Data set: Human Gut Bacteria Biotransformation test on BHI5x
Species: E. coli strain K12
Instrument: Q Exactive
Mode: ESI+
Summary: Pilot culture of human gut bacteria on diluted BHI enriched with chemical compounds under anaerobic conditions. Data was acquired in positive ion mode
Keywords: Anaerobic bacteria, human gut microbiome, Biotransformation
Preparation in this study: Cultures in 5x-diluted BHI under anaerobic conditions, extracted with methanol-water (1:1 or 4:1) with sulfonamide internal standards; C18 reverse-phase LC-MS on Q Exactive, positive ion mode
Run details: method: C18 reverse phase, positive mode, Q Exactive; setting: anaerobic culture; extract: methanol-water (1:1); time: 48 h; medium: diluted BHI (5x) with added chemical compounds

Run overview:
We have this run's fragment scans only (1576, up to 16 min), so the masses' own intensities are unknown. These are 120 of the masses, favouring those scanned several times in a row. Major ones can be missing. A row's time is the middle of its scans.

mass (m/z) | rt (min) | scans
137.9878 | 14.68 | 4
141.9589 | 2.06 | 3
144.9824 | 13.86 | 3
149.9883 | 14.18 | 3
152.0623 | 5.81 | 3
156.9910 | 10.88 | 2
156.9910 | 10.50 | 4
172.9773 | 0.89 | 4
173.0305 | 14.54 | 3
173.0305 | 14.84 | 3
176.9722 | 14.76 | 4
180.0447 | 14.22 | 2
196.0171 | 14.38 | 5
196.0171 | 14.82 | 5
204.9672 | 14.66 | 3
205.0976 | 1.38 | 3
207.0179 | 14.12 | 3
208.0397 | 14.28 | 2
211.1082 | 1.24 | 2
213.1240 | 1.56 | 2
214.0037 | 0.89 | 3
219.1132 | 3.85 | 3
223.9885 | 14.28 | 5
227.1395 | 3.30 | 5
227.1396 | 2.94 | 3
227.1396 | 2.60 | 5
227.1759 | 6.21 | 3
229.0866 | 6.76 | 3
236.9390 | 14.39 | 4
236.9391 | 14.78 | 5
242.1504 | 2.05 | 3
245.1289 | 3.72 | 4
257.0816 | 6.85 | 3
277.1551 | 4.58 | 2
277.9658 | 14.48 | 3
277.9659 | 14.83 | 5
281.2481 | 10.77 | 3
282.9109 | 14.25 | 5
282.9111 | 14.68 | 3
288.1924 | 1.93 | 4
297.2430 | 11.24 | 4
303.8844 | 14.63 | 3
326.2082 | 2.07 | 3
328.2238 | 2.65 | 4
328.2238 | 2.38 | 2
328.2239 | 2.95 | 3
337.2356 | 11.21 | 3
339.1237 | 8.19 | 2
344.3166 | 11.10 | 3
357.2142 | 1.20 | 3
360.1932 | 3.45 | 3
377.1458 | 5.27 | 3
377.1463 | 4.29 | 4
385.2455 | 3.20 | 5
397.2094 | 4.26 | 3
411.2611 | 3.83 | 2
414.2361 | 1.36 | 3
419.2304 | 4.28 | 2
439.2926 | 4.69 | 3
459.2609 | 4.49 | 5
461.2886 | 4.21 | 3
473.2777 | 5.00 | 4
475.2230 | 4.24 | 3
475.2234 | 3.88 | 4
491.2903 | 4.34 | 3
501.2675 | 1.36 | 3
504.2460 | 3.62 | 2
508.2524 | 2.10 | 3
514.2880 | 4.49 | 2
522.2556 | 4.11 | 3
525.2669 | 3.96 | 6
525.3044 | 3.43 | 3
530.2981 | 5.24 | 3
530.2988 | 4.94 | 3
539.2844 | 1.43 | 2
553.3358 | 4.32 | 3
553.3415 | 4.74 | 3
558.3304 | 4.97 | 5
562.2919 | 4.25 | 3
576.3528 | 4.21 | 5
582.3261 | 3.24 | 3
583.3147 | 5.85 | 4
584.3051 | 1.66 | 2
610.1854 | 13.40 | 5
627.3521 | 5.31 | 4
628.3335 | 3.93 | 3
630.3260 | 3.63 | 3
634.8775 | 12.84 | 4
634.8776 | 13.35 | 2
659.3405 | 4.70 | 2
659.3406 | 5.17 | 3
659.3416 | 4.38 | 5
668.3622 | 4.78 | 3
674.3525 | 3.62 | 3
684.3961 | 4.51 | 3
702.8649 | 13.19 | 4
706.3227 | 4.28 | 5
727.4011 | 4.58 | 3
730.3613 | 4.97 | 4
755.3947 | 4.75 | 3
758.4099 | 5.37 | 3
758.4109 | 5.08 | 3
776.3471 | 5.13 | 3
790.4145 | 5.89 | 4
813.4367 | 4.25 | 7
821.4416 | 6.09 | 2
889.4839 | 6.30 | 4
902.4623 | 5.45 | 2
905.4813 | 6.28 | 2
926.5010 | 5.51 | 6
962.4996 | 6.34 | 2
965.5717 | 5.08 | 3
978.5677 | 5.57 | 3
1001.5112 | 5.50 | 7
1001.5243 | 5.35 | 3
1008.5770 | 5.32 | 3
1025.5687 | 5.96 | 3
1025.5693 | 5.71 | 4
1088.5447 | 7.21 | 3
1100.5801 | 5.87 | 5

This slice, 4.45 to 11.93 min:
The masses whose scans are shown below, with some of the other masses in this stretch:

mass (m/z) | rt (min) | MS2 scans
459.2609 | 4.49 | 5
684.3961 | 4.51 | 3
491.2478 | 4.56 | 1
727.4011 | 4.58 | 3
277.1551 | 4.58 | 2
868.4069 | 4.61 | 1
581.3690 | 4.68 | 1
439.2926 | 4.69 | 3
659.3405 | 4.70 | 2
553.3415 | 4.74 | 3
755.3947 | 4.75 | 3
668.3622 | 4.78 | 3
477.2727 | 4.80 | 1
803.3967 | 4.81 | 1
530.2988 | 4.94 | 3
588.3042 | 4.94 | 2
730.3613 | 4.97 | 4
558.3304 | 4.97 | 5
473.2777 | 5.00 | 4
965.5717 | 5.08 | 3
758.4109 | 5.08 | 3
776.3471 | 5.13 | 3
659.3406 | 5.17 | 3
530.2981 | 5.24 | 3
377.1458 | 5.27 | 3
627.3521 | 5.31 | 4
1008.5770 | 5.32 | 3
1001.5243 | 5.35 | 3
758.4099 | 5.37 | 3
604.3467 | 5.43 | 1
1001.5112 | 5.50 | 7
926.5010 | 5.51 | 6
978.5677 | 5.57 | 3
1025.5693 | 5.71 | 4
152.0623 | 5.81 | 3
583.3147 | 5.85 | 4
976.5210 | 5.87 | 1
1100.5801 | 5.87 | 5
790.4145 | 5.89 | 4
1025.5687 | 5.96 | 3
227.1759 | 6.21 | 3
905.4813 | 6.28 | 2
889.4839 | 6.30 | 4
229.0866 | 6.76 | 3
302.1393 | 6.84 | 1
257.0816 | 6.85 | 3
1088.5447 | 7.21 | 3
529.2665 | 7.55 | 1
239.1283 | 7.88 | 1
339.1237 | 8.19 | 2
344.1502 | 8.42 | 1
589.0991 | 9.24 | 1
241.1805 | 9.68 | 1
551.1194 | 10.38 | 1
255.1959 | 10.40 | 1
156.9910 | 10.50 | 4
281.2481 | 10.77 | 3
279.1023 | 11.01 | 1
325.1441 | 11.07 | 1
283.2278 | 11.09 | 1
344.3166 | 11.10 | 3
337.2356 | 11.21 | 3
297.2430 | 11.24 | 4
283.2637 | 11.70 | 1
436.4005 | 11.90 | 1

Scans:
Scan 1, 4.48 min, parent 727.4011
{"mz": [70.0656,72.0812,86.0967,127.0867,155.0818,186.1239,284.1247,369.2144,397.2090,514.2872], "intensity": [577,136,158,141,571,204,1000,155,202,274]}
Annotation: Tentative composition C32H55N8O11+. Estimated probability 0.64.
Peaks: 514.2872 = C23H40N5O8+ | 284.1247 = C12H18N3O5+ | 186.1239 = C8H16N3O2+ | 155.0818 = C7H11N2O2+ | 127.0867 = C6H11N2O+ | 86.0967 = C5H12N+ | 72.0812 = C4H10N+ | 70.0656 = C4H8N+

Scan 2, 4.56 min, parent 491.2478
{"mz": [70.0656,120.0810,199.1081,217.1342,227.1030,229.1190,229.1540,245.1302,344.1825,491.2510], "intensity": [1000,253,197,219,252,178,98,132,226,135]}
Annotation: Small ions: 120.0810 C8H10N+, 70.0656 C4H8N+. Commonly read as 120.0810 (phenylalanine immonium), 70.0656 (proline immonium), though other structures fit.

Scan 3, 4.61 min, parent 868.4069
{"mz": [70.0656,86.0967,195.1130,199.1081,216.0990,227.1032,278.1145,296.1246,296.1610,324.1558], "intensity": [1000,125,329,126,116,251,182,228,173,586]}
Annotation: Likely formula C37H57N9O15 ([M+H]+, ion C37H58N9O15+). Estimated probability 0.86.
Peaks: 324.1558 = C15H22N3O5+ | 296.1610 = C14H22N3O4+ | 296.1246 = C13H18N3O5+ | 227.1032 = C10H15N2O4+ | 199.1081 = C9H15N2O3+ | 195.1130 = C10H15N2O2+ | 86.0967 = C5H12N+ | 70.0656 = C4H8N+

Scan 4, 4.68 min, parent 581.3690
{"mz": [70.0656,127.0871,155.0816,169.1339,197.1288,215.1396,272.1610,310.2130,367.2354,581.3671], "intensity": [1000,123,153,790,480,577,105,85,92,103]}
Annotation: Likely formula C28H48N6O7 ([M+H]+, ion C28H49N6O7+). Estimated probability 0.99. Class: Polypeptides.
Candidates for C28H48N6O7 [M+H]+, with the chance of each: CC(C)CC(NC(=O)C(NC(=O)C1CCCN1)C(C)C)C(=O)NCC(=O)N1CCCC1C(=O)NC(C(=O)O)C(C)C, p=42% | something else, p=58%
Peaks: 581.3671 = precursor | 367.2354 = C18H31N4O4+ | 310.2130 = C16H28N3O3+ | 272.1610 = C12H22N3O4+ | 215.1396 = C10H19N2O3+ | 197.1288 = C10H17N2O2+ | 169.1339 = C9H17N2O+ | 155.0816 = C7H11N2O2+ | 127.0871 = C6H11N2O+ | 70.0656 = C4H8N+

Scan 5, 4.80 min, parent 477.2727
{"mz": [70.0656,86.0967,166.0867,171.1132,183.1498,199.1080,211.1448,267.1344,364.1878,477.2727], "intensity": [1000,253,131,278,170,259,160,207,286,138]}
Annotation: Likely formula C24H36N4O6 ([M+H]+, ion C24H37N4O6+). Estimated probability 0.99.
Candidates for C24H36N4O6 [M+H]+, with the chance of each: CCC(C)C(N)C(=O)N1CCCC1C(=O)NC(C(=O)NC(Cc1ccccc1)C(=O)O)C(C)O (in silico), p=21% | something else, p=79%
Peaks: 477.2727 = precursor | 364.1878 = C18H26N3O5+ | 267.1344 = C13H19N2O4+ | 211.1448 = C11H19N2O2+ | 199.1080 = C9H15N2O3+ | 183.1498 = C10H19N2O+ | 171.1132 = C8H15N2O2+ | 166.0867 = C9H12NO2+ | 86.0967 = C5H12N+ | 70.0656 = C4H8N+

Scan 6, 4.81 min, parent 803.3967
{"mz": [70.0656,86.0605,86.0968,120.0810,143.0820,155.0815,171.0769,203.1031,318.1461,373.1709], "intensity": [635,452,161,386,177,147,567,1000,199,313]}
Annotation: The ion is C37H55N8O12+. Estimated probability 0.92. Class: Polypeptides.
Peaks: 203.1031 = C8H15N2O4+ | 171.0769 = C7H11N2O3+ | 155.0815 = C7H11N2O2+ | 143.0820 = C6H11N2O2+ | 120.0810 = C8H10N+ | 86.0968 = C5H12N+ | 86.0605 = C4H8NO+ | 70.0656 = C4H8N+

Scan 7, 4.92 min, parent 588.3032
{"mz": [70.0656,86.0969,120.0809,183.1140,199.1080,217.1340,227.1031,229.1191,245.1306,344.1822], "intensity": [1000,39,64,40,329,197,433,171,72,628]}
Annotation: Likely formula C29H41N5O8 ([M+H]+, ion C29H42N5O8+). Estimated probability 0.94.
Candidates for C29H41N5O8 [M+H]+, with the chance of each: CC(C)C(NC(=O)C(CCC(=O)O)NC(=O)C1CCCN1C(=O)C(Cc1ccccc1)NC(=O)C1CCCN1)C(=O)O (in silico), p=17% | CC(C)C(NC(=O)C(CCC(=O)O)NC(=O)C1CCCN1C(=O)C1CCCN1C(=O)C(N)Cc1ccccc1)C(=O)O (in silico), p=5% | something else, p=78%
Peaks: 344.1822 = C15H26N3O6+ | 229.1191 = C10H17N2O4+ | 227.1031 = C10H15N2O4+ | 217.1340 = C13H17N2O+ | 199.1080 = C9H15N2O3+ | 120.0809 = C8H10N+ | 70.0656 = C4H8N+

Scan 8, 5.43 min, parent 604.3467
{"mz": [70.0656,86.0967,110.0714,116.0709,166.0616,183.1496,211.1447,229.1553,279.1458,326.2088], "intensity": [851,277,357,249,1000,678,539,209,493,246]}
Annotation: Likely formula C29H45N7O7 ([M+H]+, ion C29H46N7O7+). Estimated probability 0.99.
Peaks: 279.1458 = C13H19N4O3+ | 229.1553 = C11H21N2O3+ | 211.1447 = C11H19N2O2+ | 183.1496 = C10H19N2O+ | 166.0616 = C7H8N3O2+ | 116.0709 = C5H10NO2+ | 110.0714 = C5H8N3+ | 86.0967 = C5H12N+ | 70.0656 = C4H8N+

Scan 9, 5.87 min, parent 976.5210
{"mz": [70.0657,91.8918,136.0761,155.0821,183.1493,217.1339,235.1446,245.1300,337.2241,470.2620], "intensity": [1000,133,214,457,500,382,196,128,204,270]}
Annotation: Likely formula C49H69N9O12 ([M+H]+, ion C49H70N9O12+). Estimated probability 0.93.
Candidates for C49H69N9O12 [M+H]+, with the chance of each: CCC(C)C(NC(=O)C1CCCN1C(=O)CNC(=O)C1CCCN1C(=O)C(Cc1ccccc1)NC(=O)C1CCCN1C(=O)C(NC(=O)C(N)Cc1ccc(O)cc1)C(C)C)C(=O)NC(CO)C(=O)O (in silico), p=11% | something else, p=89%
Peaks: 337.2241 = C17H29N4O3+ | 235.1446 = C13H19N2O2+ | 217.1339 = C13H17N2O+ | 183.1493 = C10H19N2O+ | 155.0821 = C7H11N2O2+ | 136.0761 = C8H10NO+ | 70.0657 = C4H8N+

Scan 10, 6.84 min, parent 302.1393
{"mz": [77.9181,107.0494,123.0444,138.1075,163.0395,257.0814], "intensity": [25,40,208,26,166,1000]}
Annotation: Ion C17H20NO4+; neutral C17H19NO4, RDBE 9; structure open.
Peaks: 257.0814 = C15H13O4+ | 163.0395 = C9H7O3+ | 123.0444 = C7H7O2+ | 107.0494 = C7H7O+

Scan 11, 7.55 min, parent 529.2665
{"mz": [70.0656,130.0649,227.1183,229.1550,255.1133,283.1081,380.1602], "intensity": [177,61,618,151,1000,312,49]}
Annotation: The ion is C27H37N4O7+. Another ion of the same compound would help confirm this. Estimated probability 0.90.
Peaks: 380.1602 = C21H22N3O4+ | 283.1081 = C16H15N2O3+ | 255.1133 = C15H15N2O2+ | 229.1550 = C11H21N2O3+ | 227.1183 = C14H15N2O+ | 130.0649 = C9H8N+ | 70.0656 = C4H8N+

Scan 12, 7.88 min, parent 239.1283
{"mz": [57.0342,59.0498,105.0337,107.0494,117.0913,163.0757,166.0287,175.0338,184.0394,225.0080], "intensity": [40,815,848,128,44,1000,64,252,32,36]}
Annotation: Likely formula C13H18O4 ([M+H]+, ion C13H19O4+). Estimated probability 0.95.
Candidates for C13H18O4 [M+H]+, with the chance of each: 2-[2-(2-methoxyethoxy)ethoxy]-1-phenylethanone, COCCOCCOCC(=O)c1ccccc1, p=14% | 1-(2-hydroxypropoxy)propan-2-yl benzoate, CC(O)COCC(C)OC(=O)c1ccccc1, p=9% | something else, p=77%
Peaks: 163.0757 = C10H11O2+ | 117.0913 = C6H13O2+ | 107.0494 = C7H7O+ | 105.0337 = C7H5O+ | 59.0498 = C3H7O+

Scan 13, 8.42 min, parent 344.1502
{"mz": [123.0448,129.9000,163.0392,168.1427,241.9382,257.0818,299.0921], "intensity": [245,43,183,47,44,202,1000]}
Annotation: Tentative composition C19H22NO5+. Estimated probability 0.82.
Peaks: 299.0921 = C17H15O5+ | 257.0818 = C15H13O4+ | 163.0392 = C9H7O3+ | 123.0448 = C7H7O2+

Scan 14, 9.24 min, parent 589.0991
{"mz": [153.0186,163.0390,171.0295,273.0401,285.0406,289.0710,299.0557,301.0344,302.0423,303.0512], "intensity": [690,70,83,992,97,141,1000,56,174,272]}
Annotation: The ion is C30H21O13+. Estimated probability 0.95.
Peaks: 303.0512 = C15H11O7+ | 302.0423 = C15H10O7+• | 301.0344 = C15H9O7+ | 299.0557 = C16H11O6+ | 289.0710 = C15H13O6+ | 285.0406 = C15H9O6+ | 273.0401 = C14H9O6+ | 171.0295 = C7H7O5+ | 163.0390 = C9H7O3+ | 153.0186 = C7H5O4+

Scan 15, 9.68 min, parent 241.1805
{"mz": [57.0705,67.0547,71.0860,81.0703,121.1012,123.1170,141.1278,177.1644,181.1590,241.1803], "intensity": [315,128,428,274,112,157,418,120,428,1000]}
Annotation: The ion is C14H25O3+. Estimated probability 1.00.
Peaks: 241.1803 = precursor | 181.1590 = C12H21O+ | 177.1644 = C13H21+ | 141.1278 = C9H17O+ | 123.1170 = C9H15+ | 121.1012 = C9H13+ | 81.0703 = C6H9+ | 71.0860 = C5H11+ | 67.0547 = C5H7+ | 57.0705 = C4H9+

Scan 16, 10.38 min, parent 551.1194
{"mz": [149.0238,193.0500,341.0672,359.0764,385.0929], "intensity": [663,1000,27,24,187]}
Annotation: The ion is C28H23O12+. Estimated probability 0.99.
Peaks: 385.0929 = C20H17O8+ | 193.0500 = C10H9O4+ | 149.0238 = C8H5O3+

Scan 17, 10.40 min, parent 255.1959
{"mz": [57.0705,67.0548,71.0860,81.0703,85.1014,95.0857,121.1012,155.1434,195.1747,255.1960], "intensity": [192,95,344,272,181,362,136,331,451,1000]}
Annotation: The ion is C15H27O3+. Estimated probability 1.00.
Candidates for C15H28O4 [M+H-H2O]+, with the chance of each: CCCCCCCCCC(=O)CCC(O)CC(=O)O (in silico), p=12% | 5-[(1S)-1,5-dihydroxyundecyl]oxolan-2-one, CCCCCCC(O)CCCC(O)C1CCC(=O)O1, p=3% | something else, p=85%
Peaks: 255.1960 = precursor | 195.1747 = C13H23O+ | 155.1434 = C10H19O+ | 121.1012 = C9H13+ | 95.0857 = C7H11+ | 85.1014 = C6H13+ | 81.0703 = C6H9+ | 71.0860 = C5H11+ | 67.0548 = C5H7+ | 57.0705 = C4H9+

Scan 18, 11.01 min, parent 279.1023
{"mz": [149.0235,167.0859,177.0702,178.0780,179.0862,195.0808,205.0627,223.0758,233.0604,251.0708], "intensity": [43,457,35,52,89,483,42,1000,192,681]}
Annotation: The ion is C18H15O3+. Estimated probability 1.00.
Peaks: 251.0708 = C16H11O3+ | 233.0604 = C16H9O2+ | 223.0758 = C15H11O2+ | 195.0808 = C14H11O+ | 179.0862 = C14H11+ | 167.0859 = C13H11+ | 149.0235 = C8H5O3+

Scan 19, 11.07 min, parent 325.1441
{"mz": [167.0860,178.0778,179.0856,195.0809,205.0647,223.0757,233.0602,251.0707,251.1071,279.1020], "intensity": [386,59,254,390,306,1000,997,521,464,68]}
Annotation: The ion is C20H21O4+. Estimated probability 0.99.
Peaks: 279.1020 = C18H15O3+ | 251.1071 = C17H15O2+ | 251.0707 = C16H11O3+ | 223.0757 = C15H11O2+ | 205.0647 = C15H9O+ | 195.0809 = C14H11O+ | 179.0856 = C14H11+ | 167.0860 = C13H11+

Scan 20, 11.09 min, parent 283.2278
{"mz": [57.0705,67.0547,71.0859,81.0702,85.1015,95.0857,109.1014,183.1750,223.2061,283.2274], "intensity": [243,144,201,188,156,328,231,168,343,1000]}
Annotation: The ion is C17H31O3+. Estimated probability 0.99.
Peaks: 283.2274 = precursor | 223.2061 = C15H27O+ | 183.1750 = C12H23O+ | 109.1014 = C8H13+ | 95.0857 = C7H11+ | 85.1015 = C6H13+ | 81.0702 = C6H9+ | 71.0859 = C5H11+ | 67.0547 = C5H7+ | 57.0705 = C4H9+

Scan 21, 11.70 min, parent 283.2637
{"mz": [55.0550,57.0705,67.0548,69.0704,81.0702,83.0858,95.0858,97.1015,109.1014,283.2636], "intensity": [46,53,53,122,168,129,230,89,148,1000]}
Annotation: Likely formula C18H34O2 ([M+H]+, ion C18H35O2+). Estimated probability 0.82.
Peaks: 283.2636 = precursor | 109.1014 = C8H13+ | 97.1015 = C7H13+ | 95.0858 = C7H11+ | 83.0858 = C6H11+ | 81.0702 = C6H9+ | 69.0704 = C5H9+ | 67.0548 = C5H7+ | 57.0705 = C4H9+ | 55.0550 = C4H7+

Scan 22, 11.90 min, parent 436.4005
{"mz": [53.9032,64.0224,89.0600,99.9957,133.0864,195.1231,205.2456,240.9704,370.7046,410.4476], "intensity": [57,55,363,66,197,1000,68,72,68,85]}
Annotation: Likely formula C24H50O5 ([M+NH4]+, ion C24H54NO5+). Estimated probability 0.93.
Candidates for C24H50O5 [M+NH4]+, with the chance of each: 2-[2-[2-(2-hexadecoxyethoxy)ethoxy]ethoxy]ethanol, CCCCCCCCCCCCCCCCOCCOCCOCCOCCO, p=51% | something else, p=49%
Peaks: 195.1231 = C8H19O5+

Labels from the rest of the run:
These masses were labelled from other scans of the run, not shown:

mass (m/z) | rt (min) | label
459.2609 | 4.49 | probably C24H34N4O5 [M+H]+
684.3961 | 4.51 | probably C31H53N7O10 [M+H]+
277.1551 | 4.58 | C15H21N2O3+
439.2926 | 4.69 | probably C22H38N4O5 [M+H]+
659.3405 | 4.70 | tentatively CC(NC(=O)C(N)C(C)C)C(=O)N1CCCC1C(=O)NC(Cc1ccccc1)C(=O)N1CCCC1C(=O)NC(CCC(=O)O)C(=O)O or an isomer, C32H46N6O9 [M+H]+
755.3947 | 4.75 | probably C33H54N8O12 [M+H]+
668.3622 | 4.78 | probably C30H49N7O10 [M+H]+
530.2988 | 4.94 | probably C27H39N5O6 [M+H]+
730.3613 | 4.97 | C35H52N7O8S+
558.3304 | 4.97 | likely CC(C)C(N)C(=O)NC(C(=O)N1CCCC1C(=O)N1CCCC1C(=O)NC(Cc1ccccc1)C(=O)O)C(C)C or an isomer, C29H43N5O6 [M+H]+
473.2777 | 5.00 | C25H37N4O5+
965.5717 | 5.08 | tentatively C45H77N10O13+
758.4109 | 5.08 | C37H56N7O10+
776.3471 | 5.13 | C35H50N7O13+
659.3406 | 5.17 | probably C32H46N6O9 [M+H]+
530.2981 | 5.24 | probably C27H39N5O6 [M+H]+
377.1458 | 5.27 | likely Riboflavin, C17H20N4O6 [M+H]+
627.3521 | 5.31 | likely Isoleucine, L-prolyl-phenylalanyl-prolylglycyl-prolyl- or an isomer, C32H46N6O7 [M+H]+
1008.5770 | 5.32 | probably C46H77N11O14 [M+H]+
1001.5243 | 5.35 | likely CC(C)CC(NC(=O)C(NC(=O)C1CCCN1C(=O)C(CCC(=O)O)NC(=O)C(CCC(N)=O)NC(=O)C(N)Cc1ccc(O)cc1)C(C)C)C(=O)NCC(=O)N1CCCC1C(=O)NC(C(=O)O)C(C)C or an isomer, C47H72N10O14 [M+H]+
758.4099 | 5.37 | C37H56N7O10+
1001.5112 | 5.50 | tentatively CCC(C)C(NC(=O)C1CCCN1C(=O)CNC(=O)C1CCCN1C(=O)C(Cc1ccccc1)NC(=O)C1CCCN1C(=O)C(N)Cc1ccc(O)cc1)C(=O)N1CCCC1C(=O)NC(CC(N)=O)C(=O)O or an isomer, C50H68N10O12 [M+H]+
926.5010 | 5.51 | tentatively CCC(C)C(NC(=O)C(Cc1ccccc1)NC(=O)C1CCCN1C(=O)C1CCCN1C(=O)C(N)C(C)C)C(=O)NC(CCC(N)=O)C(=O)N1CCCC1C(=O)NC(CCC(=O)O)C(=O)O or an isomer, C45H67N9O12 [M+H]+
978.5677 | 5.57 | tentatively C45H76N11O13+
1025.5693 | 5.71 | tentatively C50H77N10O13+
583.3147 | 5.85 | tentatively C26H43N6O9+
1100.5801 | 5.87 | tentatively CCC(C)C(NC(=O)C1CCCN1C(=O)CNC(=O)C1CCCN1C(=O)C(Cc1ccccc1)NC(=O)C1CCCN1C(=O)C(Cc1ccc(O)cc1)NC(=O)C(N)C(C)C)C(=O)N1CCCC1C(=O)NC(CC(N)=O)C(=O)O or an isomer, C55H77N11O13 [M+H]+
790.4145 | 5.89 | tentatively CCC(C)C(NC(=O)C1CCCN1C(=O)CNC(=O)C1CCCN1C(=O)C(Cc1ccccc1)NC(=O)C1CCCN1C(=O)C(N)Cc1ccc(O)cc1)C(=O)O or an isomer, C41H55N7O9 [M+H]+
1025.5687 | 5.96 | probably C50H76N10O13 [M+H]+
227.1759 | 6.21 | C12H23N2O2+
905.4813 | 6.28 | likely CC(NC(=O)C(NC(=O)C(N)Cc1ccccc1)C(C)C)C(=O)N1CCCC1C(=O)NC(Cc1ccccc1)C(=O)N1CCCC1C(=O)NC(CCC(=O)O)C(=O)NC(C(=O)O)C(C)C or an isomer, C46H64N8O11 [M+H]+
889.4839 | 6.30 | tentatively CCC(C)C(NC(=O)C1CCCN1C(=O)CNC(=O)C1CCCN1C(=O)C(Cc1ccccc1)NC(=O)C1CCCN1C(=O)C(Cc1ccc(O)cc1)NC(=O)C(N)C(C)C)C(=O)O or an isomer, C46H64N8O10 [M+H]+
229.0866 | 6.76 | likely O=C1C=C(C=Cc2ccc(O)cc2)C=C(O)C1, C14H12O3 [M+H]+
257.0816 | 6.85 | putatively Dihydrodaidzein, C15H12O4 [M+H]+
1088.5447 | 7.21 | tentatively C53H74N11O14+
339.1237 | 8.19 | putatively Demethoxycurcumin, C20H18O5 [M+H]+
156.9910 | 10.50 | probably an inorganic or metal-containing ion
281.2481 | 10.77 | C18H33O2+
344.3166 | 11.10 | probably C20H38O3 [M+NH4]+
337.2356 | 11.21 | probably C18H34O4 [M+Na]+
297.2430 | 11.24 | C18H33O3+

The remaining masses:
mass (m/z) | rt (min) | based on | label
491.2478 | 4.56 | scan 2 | unknown
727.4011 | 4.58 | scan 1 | tentatively C32H55N8O11+
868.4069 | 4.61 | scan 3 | probably C37H57N9O15 [M+H]+
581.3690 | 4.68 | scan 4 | probably C28H48N6O7 [M+H]+
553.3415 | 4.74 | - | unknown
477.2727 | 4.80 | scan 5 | probably C24H36N4O6 [M+H]+
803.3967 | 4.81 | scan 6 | C37H55N8O12+
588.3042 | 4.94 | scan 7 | probably C29H41N5O8 [M+H]+
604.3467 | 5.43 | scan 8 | probably C29H45N7O7 [M+H]+
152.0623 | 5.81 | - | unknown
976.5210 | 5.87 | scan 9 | probably C49H69N9O12 [M+H]+
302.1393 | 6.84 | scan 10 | C17H20NO4+
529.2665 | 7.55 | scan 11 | probably C27H37N4O7+
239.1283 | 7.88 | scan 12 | probably C13H18O4 [M+H]+
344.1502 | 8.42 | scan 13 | tentatively C19H22NO5+
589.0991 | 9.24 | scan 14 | C30H21O13+
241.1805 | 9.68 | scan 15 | C14H25O3+
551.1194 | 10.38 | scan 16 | C28H23O12+
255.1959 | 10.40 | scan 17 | C15H27O3+
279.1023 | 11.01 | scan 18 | C18H15O3+
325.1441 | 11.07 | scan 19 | C20H21O4+
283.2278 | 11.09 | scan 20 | C17H31O3+
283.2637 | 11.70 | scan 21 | probably C18H34O2 [M+H]+
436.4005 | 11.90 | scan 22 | probably C24H50O5 [M+NH4]+